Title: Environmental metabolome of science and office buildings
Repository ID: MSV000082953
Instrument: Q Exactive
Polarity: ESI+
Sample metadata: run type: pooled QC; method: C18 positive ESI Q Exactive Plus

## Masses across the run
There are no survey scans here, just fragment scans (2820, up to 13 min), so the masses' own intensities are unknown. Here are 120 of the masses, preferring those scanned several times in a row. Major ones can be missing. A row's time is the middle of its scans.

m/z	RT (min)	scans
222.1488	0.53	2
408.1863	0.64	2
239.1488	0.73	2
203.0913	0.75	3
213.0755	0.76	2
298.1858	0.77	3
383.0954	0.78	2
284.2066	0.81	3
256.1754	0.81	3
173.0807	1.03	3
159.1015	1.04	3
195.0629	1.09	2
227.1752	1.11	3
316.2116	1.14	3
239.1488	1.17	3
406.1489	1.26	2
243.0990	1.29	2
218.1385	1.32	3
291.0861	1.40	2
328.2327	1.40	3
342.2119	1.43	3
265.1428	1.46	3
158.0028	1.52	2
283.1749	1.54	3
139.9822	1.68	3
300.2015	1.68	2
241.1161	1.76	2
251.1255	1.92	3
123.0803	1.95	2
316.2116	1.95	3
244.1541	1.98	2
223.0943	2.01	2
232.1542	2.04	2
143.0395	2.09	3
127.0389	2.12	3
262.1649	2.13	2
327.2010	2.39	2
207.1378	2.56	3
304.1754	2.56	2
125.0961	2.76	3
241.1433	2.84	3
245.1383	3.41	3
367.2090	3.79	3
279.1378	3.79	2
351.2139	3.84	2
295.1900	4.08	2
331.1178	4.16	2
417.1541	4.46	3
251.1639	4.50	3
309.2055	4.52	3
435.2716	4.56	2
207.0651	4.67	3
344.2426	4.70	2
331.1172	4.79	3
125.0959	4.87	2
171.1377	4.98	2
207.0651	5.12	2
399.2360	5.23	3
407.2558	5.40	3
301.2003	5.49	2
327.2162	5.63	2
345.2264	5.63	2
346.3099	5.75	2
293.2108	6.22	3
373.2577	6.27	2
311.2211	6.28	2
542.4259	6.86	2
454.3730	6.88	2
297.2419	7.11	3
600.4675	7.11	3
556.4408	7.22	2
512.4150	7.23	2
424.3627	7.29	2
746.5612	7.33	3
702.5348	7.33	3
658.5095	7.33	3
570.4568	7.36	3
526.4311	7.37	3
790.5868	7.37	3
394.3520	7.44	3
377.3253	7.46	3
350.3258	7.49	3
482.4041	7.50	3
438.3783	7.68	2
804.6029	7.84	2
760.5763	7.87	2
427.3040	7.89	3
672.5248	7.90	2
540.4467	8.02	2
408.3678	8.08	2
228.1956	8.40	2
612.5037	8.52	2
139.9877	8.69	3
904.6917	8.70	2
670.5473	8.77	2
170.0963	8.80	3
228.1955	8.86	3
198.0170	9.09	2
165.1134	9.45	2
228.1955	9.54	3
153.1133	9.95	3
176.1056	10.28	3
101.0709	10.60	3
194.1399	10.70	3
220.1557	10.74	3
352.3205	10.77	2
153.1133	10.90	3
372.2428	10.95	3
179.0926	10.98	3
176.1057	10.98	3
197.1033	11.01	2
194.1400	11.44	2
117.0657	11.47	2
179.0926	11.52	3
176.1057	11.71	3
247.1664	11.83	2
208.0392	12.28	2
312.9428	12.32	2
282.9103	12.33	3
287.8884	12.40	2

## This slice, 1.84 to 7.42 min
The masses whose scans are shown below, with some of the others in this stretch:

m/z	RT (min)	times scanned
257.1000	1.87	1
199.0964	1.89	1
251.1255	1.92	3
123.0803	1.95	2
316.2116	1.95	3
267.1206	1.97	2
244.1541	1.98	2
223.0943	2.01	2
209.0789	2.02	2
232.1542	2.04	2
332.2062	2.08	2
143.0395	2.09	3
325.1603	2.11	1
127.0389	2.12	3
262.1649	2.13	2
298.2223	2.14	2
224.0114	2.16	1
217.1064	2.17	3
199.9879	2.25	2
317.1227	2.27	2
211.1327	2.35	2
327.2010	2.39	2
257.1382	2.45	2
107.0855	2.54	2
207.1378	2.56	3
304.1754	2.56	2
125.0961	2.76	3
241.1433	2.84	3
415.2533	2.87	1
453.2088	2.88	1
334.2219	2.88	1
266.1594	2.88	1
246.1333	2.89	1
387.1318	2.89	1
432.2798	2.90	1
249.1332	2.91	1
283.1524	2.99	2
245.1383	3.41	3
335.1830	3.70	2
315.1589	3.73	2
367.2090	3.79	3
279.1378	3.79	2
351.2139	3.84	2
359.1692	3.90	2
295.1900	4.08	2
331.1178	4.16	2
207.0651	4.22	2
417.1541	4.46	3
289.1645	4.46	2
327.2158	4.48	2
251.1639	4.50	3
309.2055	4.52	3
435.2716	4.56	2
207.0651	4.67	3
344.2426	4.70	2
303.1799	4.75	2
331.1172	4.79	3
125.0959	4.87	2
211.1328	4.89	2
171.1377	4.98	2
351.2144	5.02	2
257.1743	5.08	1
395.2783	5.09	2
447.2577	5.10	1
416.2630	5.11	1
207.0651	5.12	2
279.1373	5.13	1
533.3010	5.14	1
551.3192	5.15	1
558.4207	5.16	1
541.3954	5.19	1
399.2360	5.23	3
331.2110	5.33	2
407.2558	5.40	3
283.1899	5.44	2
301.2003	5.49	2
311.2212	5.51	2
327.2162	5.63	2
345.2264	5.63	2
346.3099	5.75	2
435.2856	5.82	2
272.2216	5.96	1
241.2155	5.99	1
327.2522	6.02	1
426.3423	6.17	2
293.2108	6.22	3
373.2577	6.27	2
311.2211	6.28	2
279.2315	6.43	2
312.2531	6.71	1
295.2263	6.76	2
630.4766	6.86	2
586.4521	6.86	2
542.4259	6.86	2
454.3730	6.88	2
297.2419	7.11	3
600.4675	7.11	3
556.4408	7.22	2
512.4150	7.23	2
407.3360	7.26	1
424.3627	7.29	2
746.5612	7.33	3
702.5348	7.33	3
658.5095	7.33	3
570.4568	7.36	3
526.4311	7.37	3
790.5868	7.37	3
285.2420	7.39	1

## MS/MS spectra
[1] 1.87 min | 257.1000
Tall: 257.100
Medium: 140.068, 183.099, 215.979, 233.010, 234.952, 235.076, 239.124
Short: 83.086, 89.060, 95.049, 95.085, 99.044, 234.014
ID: Ion formula probably C10H18NaO6+. Another ion of the same compound would help confirm this.

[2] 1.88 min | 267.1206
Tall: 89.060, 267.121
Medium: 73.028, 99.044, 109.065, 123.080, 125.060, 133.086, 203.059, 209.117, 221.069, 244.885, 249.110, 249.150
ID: C12H20NaO5+; most likely C12H20O5 as [M+Na]+. No structure assigned. A better scan would help confirm this.
Assigned peaks: 267.121 precursor; 249.110 C12H18NaO4+ (H2O lost); 209.117 C12H17O3+; 133.086 C6H13O3+; 125.060 C7H9O2+; 123.080 C8H11O+; 109.065 C7H9O+; 99.044 C5H7O2+; 89.060 C4H9O2+; 73.028 C3H5O2+

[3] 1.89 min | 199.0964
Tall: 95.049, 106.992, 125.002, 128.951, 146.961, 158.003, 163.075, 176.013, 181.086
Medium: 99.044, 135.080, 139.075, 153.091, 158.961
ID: C10H15O4+; most likely C10H14O4 as [M+H]+. No structure assigned. Some main peaks are unassigned, so the spectrum may be mixed.

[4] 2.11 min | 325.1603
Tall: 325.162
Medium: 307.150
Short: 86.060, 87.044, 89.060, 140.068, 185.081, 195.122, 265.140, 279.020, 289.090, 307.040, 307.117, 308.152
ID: Precursor loses H2O to 307.150, C2H4O2 to 265.140. Candidate ion formulas, none certain: C12H25N2O8+ 0.67. Top candidate: [M+H]+ of C12H24N2O8. Assuming C12H25N2O8+: peaks explained: 307.150 C12H23N2O7+, 195.122 C8H19O5+, 185.081 C9H13O4+, 89.060 C4H9O2+, 87.044 C4H7O2+, 86.060 C4H8NO+. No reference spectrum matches.

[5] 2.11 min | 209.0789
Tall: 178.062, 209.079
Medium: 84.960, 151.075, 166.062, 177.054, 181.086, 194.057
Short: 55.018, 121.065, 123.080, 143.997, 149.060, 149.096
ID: Fragments with one fitting formula: 149.096 C10H13O+, 123.080 C8H11O+, 121.065 C8H9O+, 55.018 C3H3O+. No formula scored well. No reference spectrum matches.

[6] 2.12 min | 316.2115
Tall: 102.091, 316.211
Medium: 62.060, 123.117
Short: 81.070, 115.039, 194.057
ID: C16H30NO5+; most likely C16H29NO5 as [M+H]+. No structure assigned. Likely class: Fatty Acyls.
Assigned peaks: 316.211 precursor; 123.117 C9H15+; 115.039 C5H7O3+; 102.091 C5H12NO+; 81.070 C6H9+; 62.060 C2H8NO+
Possible structures for C16H29NO5 [M+H]+ (probability): COC(=O)CCC(=O)OCCN1C(C)(C)CC(O)CC1(C)C, p=0.11; CC1(C)CC(OC(=O)CCCC(=O)O)CC(C)(C)N1CCO (in silico), p=0.03; COC(=O)CCC(=O)OC1CC(C)(C)N(CCO)C(C)(C)C1 (in silico), p=0.03; not listed, p=0.83

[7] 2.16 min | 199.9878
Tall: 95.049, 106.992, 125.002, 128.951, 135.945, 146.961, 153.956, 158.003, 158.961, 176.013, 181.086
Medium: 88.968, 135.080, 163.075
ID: Likely iron adduct ion: FeC5H8N2O3+.

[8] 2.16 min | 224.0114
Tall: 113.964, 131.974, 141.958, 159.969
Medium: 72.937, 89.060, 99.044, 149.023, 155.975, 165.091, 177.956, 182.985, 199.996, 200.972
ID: Likely iron adduct ion: FeC7H10N3O2+.

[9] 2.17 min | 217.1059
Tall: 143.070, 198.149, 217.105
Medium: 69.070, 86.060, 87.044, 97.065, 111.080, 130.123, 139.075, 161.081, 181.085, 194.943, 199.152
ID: The ion is C9H14N4NaO+. A better scan would help confirm this.

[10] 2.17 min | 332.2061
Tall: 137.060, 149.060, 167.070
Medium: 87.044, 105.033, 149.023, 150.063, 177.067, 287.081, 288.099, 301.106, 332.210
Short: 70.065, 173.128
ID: C16H30NO6+; most likely C16H26O6 as [M+NH4]+. No structure assigned. A better scan would help confirm this.
Assigned peaks: 332.210 precursor; 167.070 C9H11O3+; 149.060 C9H9O2+; 149.023 C8H5O3+; 137.060 C8H9O2+; 105.033 C7H5O+; 87.044 C4H7O2+

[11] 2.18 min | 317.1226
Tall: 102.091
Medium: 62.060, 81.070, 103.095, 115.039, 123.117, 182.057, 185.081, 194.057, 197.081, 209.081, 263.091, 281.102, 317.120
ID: C14H21O8+; most likely C14H20O8 as [M+H]+. No structure assigned.

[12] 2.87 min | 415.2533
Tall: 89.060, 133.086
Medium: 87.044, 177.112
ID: Tentative: Nonaethylene glycol (C18H38O10, [M+H]+), OCCOCCOCCOCCOCCOCCOCCOCCOCCO, or a close isomer. Belongs to Organic oxygen compounds / Organooxygen compounds.
Assigned peaks: 177.112 C8H17O4+; 133.086 C6H13O3+; 89.060 C4H9O2+; 87.044 C4H7O2+

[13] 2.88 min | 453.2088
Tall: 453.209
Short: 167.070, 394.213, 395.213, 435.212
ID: Appears at about the same time as scan 12, and the two masses fit one molecule, C18H38O10, as [M+H]+ there and [M+K]+ here. That would make the ion C18H38KO10+.

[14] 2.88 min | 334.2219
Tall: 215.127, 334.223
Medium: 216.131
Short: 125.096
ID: Ion formula probably C16H32NO6+. A better scan would help confirm this.
Assigned peaks: 334.223 precursor; 215.127 C11H19O4+; 125.096 C8H13O+

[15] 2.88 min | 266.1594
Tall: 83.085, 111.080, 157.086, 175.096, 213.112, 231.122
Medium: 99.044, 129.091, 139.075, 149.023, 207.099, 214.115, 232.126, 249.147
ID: A weak lead: MG 8:1;O2, C11H20O6, [M+NH4]+.
Assigned peaks: 231.122 C11H19O5+ (H2O + NH3 lost); 213.112 C11H17O4+ (2 H2O + NH3 lost); 175.096 C8H15O4+ (C3H9NO2 lost); 157.086 C8H13O3+; 139.075 C8H11O2+; 129.091 C7H13O2+; 111.080 C7H11O+; 99.044 C5H7O2+; 83.085 C6H11+

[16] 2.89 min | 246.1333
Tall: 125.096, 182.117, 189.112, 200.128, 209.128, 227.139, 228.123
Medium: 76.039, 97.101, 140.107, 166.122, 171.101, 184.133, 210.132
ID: C11H20NO5+; most likely C11H19NO5 as [M+H]+. No structure assigned. Likely class: Carboxylic acids and derivatives.
Assigned peaks: 228.123 C11H18NO4+ (H2O lost); 200.128 C10H18NO3+ (CH2O2 lost); 189.112 C9H17O4+ (C2H3NO lost); 184.133 C10H18NO2+ (CH2O3 lost); 182.117 C10H16NO2+ (CH2O2 + H2O lost); 171.101 C9H15O3+ (C2H5NO2 lost); 166.122 C10H16NO+ (CH4O4 lost); 140.107 C8H14NO+; 125.096 C8H13O+; 97.101 C7H13+; 76.039 C2H6NO2+
Possible structures for C11H19NO5 [M+H]+ (probability): 9-(carboxymethylamino)-9-oxononanoic acid, O=C(O)CCCCCCCC(=O)NCC(=O)O (in silico), p=0.22; not listed, p=0.78

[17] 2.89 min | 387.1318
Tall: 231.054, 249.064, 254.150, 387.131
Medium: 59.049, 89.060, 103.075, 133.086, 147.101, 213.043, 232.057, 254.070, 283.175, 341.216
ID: Fragments with one fitting formula: 147.101 C7H15O3+, 133.086 C6H13O3+, 103.075 C5H11O2+, 89.060 C4H9O2+, 59.049 C3H7O+. No formula scored well. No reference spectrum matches.

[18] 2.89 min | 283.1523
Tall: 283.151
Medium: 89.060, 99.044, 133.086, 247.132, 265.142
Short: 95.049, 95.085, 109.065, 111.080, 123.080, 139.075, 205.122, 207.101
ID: Precursor loses H2O to 265.142, 2 H2O to 247.132. Fragments with one fitting formula: 139.075 C8H11O2+, 133.086 C6H13O3+, 123.080 C8H11O+, 111.080 C7H11O+, 109.065 C7H9O+, 99.044 C5H7O2+, 95.085 C7H11+, 95.049 C6H7O+, 89.060 C4H9O2+. Possible markers: 133.086 (polyethylene glycol unit), 89.060 (polyethylene glycol unit). Candidate ion formulas, none certain: C13H24NaO5+ 0.18. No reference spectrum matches.

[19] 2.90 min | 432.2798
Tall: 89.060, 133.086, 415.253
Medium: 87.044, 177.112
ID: Comes out with scan 12, and together they fit one molecule, C18H38O10, as [M+H]+ there and [M+NH4]+ here. Likely Nonaethylene glycol, OCCOCCOCCOCCOCCOCCOCCOCCOCCO (C18H38O10, [M+NH4]+). Likely class: Organooxygen compounds.
Assigned peaks: 415.253 C18H39O10+ (NH3 lost); 177.112 C8H17O4+ from *CCOCCOCCOCCO; 133.086 C6H13O3+ from *CCOCCOCCO; 89.060 C4H9O2+ from *CCOCCO; 87.044 C4H7O2+
Possible structures for C18H38O10 [M+NH4]+ (probability): Nonaethylene glycol, OCCOCCOCCOCCOCCOCCOCCOCCOCCO, p=0.88; not listed, p=0.12

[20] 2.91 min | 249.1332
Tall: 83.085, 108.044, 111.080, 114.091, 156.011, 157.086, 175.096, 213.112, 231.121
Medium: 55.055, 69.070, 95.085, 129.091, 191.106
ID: Elutes with scan 15, and the two masses fit one molecule, C11H20O6, as [M+NH4]+ there and [M+H]+ here. A weak lead: MG 8:1;O2, C11H20O6, [M+H]+.
Assigned peaks: 213.112 C11H17O4+ (2 H2O lost); 175.096 C8H15O4+ (C3H6O2 lost); 157.086 C8H13O3+ (C3H8O3 lost); 129.091 C7H13O2+; 111.080 C7H11O+; 95.085 C7H11+; 83.085 C6H11+; 69.070 C5H9+; 55.055 C4H7+

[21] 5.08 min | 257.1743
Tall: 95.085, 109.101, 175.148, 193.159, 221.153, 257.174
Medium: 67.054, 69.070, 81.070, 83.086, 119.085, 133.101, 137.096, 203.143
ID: C14H25O4+; most likely C14H24O4 as [M+H]+. No structure assigned.
Assigned peaks: 257.174 precursor; 221.153 C14H21O2+ (2 H2O lost); 203.143 C14H19O+ (3 H2O lost); 193.159 C13H21O+ (CH2O2 + H2O lost); 175.148 C13H19+; 137.096 C9H13O+; 133.101 C10H13+; 119.085 C9H11+; 109.101 C8H13+; 95.085 C7H11+; 83.086 C6H11+; 81.070 C6H9+; 69.070 C5H9+; 67.054 C5H7+

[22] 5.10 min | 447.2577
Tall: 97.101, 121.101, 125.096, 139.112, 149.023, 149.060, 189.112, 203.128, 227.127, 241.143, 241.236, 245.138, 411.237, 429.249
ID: Ion formula probably C22H39O9+.
Assigned peaks: 429.249 C22H37O8+ (H2O lost); 411.237 C22H35O7+ (2 H2O lost); 245.138 C12H21O5+; 241.143 C13H21O4+; 227.127 C12H19O4+; 203.128 C10H19O4+; 189.112 C9H17O4+; 149.060 C9H9O2+; 149.023 C8H5O3+; 139.112 C9H15O+; 125.096 C8H13O+; 121.101 C9H13+; 97.101 C7H13+

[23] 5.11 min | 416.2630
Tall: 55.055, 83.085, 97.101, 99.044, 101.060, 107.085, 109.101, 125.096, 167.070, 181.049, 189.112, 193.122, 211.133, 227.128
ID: Ion formula probably C21H38NO7+.
Assigned peaks: 227.128 C12H19O4+; 211.133 C12H19O3+; 193.122 C12H17O2+; 189.112 C9H17O4+; 181.049 C9H9O4+; 167.070 C9H11O3+; 125.096 C8H13O+; 109.101 C8H13+; 107.085 C8H11+; 101.060 C5H9O2+; 99.044 C5H7O2+; 97.101 C7H13+; 83.085 C6H11+; 55.055 C4H7+

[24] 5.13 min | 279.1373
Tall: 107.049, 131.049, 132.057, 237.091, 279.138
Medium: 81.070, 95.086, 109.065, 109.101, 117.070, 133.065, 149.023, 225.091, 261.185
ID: Ion formula probably C19H19O2+.
Assigned peaks: 279.138 precursor; 237.091 C16H13O2+ (C3H6 lost); 225.091 C15H13O2+ (C4H6 lost); 133.065 C9H9O+; 132.057 C9H8O+•; 131.049 C9H7O+; 117.070 C9H9+; 109.101 C8H13+; 109.065 C7H9O+; 107.049 C7H7O+; 95.086 C7H11+; 81.070 C6H9+

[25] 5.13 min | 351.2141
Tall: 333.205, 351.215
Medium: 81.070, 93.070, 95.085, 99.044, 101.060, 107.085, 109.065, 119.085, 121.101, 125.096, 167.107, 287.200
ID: Ion formula probably C18H32NaO5+. Another ion of the same compound would help confirm this.
Assigned peaks: 351.215 precursor; 167.107 C10H15O2+; 125.096 C8H13O+; 121.101 C9H13+; 119.085 C9H11+; 109.065 C7H9O+; 107.085 C8H11+; 101.060 C5H9O2+; 99.044 C5H7O2+; 95.085 C7H11+; 93.070 C7H9+; 81.070 C6H9+

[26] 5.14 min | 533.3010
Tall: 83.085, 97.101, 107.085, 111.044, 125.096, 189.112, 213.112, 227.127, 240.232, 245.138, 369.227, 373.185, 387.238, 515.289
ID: Fragments with one fitting formula: 125.096 C8H13O+, 111.044 C6H7O2+, 107.085 C8H11+, 97.101 C7H13+, 83.085 C6H11+. No formula scored well. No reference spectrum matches.

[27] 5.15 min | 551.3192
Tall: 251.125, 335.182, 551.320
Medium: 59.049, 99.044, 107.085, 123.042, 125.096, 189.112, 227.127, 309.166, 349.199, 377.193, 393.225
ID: Ion formula probably C28H48NaO9+. A better scan would help confirm this.
Assigned peaks: 551.320 precursor; 393.225 C20H34NaO6+; 377.193 C19H30NaO6+; 349.199 C18H30NaO5+; 335.182 C17H28NaO5+; 309.166 C15H26NaO5+; 251.125 C12H20NaO4+; 227.127 C12H19O4+; 189.112 C9H17O4+; 125.096 C8H13O+; 123.042 C5H8NaO2+; 107.085 C8H11+; 99.044 C5H7O2+; 59.049 C3H7O+

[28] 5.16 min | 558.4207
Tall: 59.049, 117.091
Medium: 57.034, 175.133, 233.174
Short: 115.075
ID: Likely PPG (9), CC(O)COC(C)COC(C)COC(C)COC(C)COC(C)COC(C)COC(C)COC(C)CO (C27H56O10, [M+NH4]+). Likely class: Organooxygen compounds.
Assigned peaks: 233.174 C12H25O4+; 175.133 C9H19O3+; 117.091 C6H13O2+; 115.075 C6H11O2+; 59.049 C3H7O+; 57.034 C3H5O+
Possible structures for C27H56O10 [M+NH4]+ (probability): PPG (9), CC(O)COC(C)COC(C)COC(C)COC(C)COC(C)COC(C)COC(C)COC(C)CO, p=0.88; not listed, p=0.12

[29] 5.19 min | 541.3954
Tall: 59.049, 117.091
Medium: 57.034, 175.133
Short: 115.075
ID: Elutes with scan 28, and together they fit one molecule, C27H56O10, as [M+NH4]+ there and [M+H]+ here. Level 2: PPG (9) | C27H56O10 | [M+H]+ | CC(O)COC(C)COC(C)COC(C)COC(C)COC(C)COC(C)COC(C)COC(C)CO.
Assigned peaks: 175.133 C9H19O3+; 117.091 C6H13O2+; 115.075 C6H11O2+; 59.049 C3H7O+; 57.034 C3H5O+

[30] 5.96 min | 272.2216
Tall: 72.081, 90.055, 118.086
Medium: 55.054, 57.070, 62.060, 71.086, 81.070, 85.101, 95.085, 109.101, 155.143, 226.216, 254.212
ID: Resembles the [M+H]+ spectrum of a known compound (CCCCCCCCCCCCCC(=O)NC(CCC)C(=O)O, m/z 328.2846); the precursor differs by -C4H8. Likely C15H29NO3, observed as [M+H]+. Suggests C4H8 fewer (shorter chain). Treat the relationship as a lead only.
Assigned peaks: 254.212 C15H28NO2+ (H2O lost); 226.216 C14H28NO+ (CH2O2 lost); 155.143 C10H19O+; 118.086 C5H12NO2+; 109.101 C8H13+; 95.085 C7H11+; 90.055 C3H8NO2+; 85.101 C6H13+; 81.070 C6H9+; 72.081 C4H10N+; 71.086 C5H11+; 57.070 C4H9+; 55.054 C4H7+

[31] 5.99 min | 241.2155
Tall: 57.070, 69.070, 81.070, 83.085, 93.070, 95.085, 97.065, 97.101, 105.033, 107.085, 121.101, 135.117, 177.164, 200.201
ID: C15H29O2+; most likely C15H28O2 as [M+H]+. No structure assigned. Likely class: Fatty Acyls.
Assigned peaks: 177.164 C13H21+; 121.101 C9H13+; 107.085 C8H11+; 97.101 C7H13+; 97.065 C6H9O+; 95.085 C7H11+; 93.070 C7H9+; 83.085 C6H11+; 81.070 C6H9+; 69.070 C5H9+; 57.070 C4H9+

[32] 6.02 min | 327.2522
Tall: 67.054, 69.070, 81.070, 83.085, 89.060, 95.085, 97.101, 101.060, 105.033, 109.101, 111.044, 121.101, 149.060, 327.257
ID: C19H35O4+; most likely C19H34O4 as [M+H]+. No structure assigned.
Assigned peaks: 149.060 C9H9O2+; 121.101 C9H13+; 111.044 C6H7O2+; 109.101 C8H13+; 105.033 C7H5O+; 101.060 C5H9O2+; 97.101 C7H13+; 95.085 C7H11+; 83.085 C6H11+; 81.070 C6H9+; 69.070 C5H9+; 67.054 C5H7+

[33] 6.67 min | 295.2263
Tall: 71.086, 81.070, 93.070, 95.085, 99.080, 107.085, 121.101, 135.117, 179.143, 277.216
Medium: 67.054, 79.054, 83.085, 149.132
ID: C18H30O3, seen as [M+H]+: FA 18:3;O.
Assigned peaks: 277.216 C18H29O2+ (H2O lost); 179.143 C12H19O+; 149.132 C11H17+; 135.117 C10H15+; 121.101 C9H13+; 107.085 C8H11+; 99.080 C6H11O+; 95.085 C7H11+; 93.070 C7H9+; 83.085 C6H11+; 81.070 C6H9+; 79.054 C6H7+; 71.086 C5H11+; 67.054 C5H7+

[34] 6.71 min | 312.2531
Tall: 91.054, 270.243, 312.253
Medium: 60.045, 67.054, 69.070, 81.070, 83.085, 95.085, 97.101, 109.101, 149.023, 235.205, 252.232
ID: Elutes with scan 33, and the two masses fit one molecule, C18H30O3, as [M+H]+ there and [M+NH4]+ here. So this ion is probably C18H34NO3+.
Assigned peaks: 312.253 precursor; 270.243 C16H32NO2+ (C2H2O lost); 252.232 C16H30NO+ (C2H4O2 lost); 235.205 C16H27O+ (C2H7NO2 lost); 109.101 C8H13+; 97.101 C7H13+; 95.085 C7H11+; 91.054 C7H7+; 83.085 C6H11+; 81.070 C6H9+; 69.070 C5H9+; 67.054 C5H7+; 60.045 C2H6NO+

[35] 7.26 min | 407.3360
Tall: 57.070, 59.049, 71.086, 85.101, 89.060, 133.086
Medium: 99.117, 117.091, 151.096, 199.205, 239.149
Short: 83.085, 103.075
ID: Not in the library, but it fragments like 3,6,9,12-Tetraoxatetracosan-1-ol (CCCCCCCCCCCCOCCOCCOCCOCCO) offset by +44.0262 = +C2H4O. Ion C22H47O6+, neutral C22H46O6. The scaffold is a hypothesis.
Assigned peaks: 239.149 C10H23O6+; 151.096 C6H15O4+; 117.091 C6H13O2+; 99.117 C7H15+; 85.101 C6H13+; 83.085 C6H11+; 71.086 C5H11+; 57.070 C4H9+

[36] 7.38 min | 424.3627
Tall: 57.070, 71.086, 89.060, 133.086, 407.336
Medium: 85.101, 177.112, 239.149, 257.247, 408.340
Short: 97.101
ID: Tentatively Laureth-5, CCCCCCCCCCCCOCCOCCOCCOCCOCCO or a related isomer (C22H46O6, [M+NH4]+).
Assigned peaks: 407.336 C22H47O6+ (NH3 lost); 239.149 C10H23O6+; 97.101 C7H13+; 85.101 C6H13+; 71.086 C5H11+; 57.070 C4H9+

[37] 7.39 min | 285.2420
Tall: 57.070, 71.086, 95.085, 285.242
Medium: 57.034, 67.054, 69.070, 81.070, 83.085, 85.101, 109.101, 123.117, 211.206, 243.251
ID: Lipid MG 14:0 (C17H34O4, [M+H-H2O]+), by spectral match.
Assigned peaks: 285.242 precursor; 211.206 C14H27O+ (C3H6O2 lost); 123.117 C9H15+; 109.101 C8H13+; 95.085 C7H11+; 85.101 C6H13+; 83.085 C6H11+; 81.070 C6H9+; 71.086 C5H11+; 69.070 C5H9+; 67.054 C5H7+; 57.070 C4H9+; 57.034 C3H5O+

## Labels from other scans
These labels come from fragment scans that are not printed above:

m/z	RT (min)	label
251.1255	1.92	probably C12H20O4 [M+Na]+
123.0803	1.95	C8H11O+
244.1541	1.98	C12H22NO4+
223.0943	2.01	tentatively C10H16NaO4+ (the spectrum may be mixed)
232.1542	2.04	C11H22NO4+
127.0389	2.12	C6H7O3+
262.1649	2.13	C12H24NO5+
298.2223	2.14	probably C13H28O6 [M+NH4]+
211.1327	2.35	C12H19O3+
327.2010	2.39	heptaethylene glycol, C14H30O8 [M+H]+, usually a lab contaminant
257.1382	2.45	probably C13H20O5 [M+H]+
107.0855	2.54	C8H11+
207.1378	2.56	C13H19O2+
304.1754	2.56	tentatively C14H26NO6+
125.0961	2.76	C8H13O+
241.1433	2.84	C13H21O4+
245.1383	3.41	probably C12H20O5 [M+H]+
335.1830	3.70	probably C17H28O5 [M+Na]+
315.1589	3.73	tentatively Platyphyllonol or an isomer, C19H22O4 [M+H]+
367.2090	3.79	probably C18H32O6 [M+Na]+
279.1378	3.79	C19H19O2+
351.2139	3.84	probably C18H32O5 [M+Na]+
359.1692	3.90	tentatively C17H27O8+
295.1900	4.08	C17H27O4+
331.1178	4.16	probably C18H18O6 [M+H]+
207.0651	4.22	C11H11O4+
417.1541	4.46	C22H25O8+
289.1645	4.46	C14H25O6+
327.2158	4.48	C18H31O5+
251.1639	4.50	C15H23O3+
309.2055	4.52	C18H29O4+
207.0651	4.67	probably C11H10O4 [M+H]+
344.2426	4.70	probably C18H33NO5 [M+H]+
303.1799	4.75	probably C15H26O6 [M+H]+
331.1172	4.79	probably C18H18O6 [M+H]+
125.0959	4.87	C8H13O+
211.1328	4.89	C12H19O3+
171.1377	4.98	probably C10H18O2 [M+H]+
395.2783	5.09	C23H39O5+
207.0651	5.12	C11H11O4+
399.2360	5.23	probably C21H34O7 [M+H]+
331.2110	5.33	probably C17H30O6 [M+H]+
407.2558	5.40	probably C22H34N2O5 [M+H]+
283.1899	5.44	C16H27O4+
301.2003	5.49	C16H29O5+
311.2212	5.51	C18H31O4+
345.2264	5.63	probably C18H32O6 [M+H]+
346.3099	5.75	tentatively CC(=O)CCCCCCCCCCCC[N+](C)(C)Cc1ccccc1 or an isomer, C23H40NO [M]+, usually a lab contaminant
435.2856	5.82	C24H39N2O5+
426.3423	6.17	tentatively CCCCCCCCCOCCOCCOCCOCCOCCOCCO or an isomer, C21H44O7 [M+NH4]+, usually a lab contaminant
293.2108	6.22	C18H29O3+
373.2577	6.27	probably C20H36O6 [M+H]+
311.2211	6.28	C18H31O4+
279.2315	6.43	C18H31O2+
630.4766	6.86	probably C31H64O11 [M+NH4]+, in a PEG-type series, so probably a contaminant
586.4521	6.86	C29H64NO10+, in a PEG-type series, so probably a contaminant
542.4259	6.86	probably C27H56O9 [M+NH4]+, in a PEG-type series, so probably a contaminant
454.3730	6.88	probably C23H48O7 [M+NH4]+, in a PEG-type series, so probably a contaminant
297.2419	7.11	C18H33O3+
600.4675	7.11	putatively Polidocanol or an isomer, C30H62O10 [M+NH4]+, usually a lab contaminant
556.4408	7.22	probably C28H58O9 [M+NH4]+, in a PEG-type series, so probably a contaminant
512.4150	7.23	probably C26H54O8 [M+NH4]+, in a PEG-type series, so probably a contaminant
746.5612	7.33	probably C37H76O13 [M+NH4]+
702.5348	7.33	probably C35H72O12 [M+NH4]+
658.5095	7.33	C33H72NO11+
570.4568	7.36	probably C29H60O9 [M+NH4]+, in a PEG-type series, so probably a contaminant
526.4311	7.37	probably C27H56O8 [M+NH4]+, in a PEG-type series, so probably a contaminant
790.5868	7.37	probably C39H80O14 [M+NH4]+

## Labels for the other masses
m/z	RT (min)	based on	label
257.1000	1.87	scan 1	tentatively C10H18NaO6+
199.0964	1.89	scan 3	probably C10H14O4 [M+H]+ (the spectrum may be mixed)
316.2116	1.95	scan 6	probably C16H29NO5 [M+H]+
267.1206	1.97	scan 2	probably C12H20O5 [M+Na]+
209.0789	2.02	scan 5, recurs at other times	no label (perhaps background, or a peak's tail)
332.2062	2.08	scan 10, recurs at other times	probably C16H26O6 [M+NH4]+ (perhaps background, or a peak's tail)
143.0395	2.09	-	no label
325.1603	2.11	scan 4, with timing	probably [M+2Na-H]+ of the molecule that gives 298.2223 (C13H28O6)
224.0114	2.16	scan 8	probably an iron adduct ion
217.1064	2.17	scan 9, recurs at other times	probably C9H14N4NaO+ (perhaps background, or a peak's tail)
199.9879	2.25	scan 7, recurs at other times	probably an iron adduct ion (perhaps background, or a peak's tail)
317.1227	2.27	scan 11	probably C14H20O8 [M+H]+
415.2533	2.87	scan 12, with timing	probably [M+H]+ of the molecule that gives 432.2798 (likely Nonaethylene glycol), usually a lab contaminant
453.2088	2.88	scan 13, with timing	probably [M+K]+ of the molecule that gives 432.2798 (likely Nonaethylene glycol), usually a lab contaminant
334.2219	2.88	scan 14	tentatively C16H32NO6+
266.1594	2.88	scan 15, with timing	probably [M+NH4]+ of the molecule that gives 249.1332 (tentatively MG 8:1;O2)
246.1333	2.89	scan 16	probably C11H19NO5 [M+H]+
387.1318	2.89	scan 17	no label
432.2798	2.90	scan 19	likely Nonaethylene glycol, C18H38O10 [M+NH4]+, usually a lab contaminant
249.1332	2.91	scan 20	tentatively MG 8:1;O2, C11H20O6 [M+H]+
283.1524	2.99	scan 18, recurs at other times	no label (perhaps background, or a peak's tail)
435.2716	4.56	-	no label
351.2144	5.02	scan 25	tentatively C18H32NaO5+
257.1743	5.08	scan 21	probably C14H24O4 [M+H]+
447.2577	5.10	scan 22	tentatively C22H39O9+
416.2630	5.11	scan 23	tentatively C21H38NO7+
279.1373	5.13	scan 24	tentatively C19H19O2+
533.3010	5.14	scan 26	no label
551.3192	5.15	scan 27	tentatively C28H48NaO9+
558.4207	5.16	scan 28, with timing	probably [M+NH4]+ of the molecule that gives 541.3954 (putatively PPG (9)), usually a lab contaminant
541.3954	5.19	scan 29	putatively PPG (9), C27H56O10 [M+H]+, usually a lab contaminant
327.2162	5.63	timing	probably [M+H-H2O]+ of the molecule that gives 345.2264 (C18H32O6)
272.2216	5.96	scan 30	probably C15H29NO3 [M+H]+
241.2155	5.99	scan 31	probably C15H28O2 [M+H]+
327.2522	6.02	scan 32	probably C19H34O4 [M+H]+
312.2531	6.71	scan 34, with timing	probably [M+NH4]+ of the molecule that gives 295.2263 (putatively FA 18:3;O)
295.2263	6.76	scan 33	putatively FA 18:3;O, C18H30O3 [M+H]+
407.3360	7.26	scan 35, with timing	probably [M+H]+ of the molecule that gives 424.3627 (tentatively Laureth-5 or an isomer), usually a lab contaminant
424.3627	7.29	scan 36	tentatively Laureth-5 or an isomer, C22H46O6 [M+NH4]+, usually a lab contaminant
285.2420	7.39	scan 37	putatively MG 14:0, C17H34O4 [M+H-H2O]+

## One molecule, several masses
- At 2.14 min, 2 masses probably come from one molecule, C13H28O6: 298.2223 [M+NH4]+ and 325.1603 [M+2Na-H]+.
- At 2.90 min, 3 masses probably come from one molecule, likely Nonaethylene glycol (C18H38O10), usually a lab contaminant: 432.2798 [M+NH4]+, 415.2533 [M+H]+ and 453.2088 [M+K]+.
- At 2.91 min, 2 masses probably come from one molecule, tentatively MG 8:1;O2 (C11H20O6): 249.1332 [M+H]+ and 266.1594 [M+NH4]+.
- At 5.19 min, 2 masses probably come from one molecule, putatively PPG (9) (C27H56O10), usually a lab contaminant: 541.3954 [M+H]+ and 558.4207 [M+NH4]+.
- At 5.63 min, 2 masses probably come from one molecule, C18H32O6: 345.2264 [M+H]+ and 327.2162 [M+H-H2O]+.
- At 6.76 min, 2 masses probably come from one molecule, putatively FA 18:3;O (C18H30O3): 295.2263 [M+H]+ and 312.2531 [M+NH4]+.
- At 7.29 min, 2 masses probably come from one molecule, tentatively Laureth-5 or an isomer (C22H46O6), usually a lab contaminant: 424.3627 [M+NH4]+ and 407.3360 [M+H]+.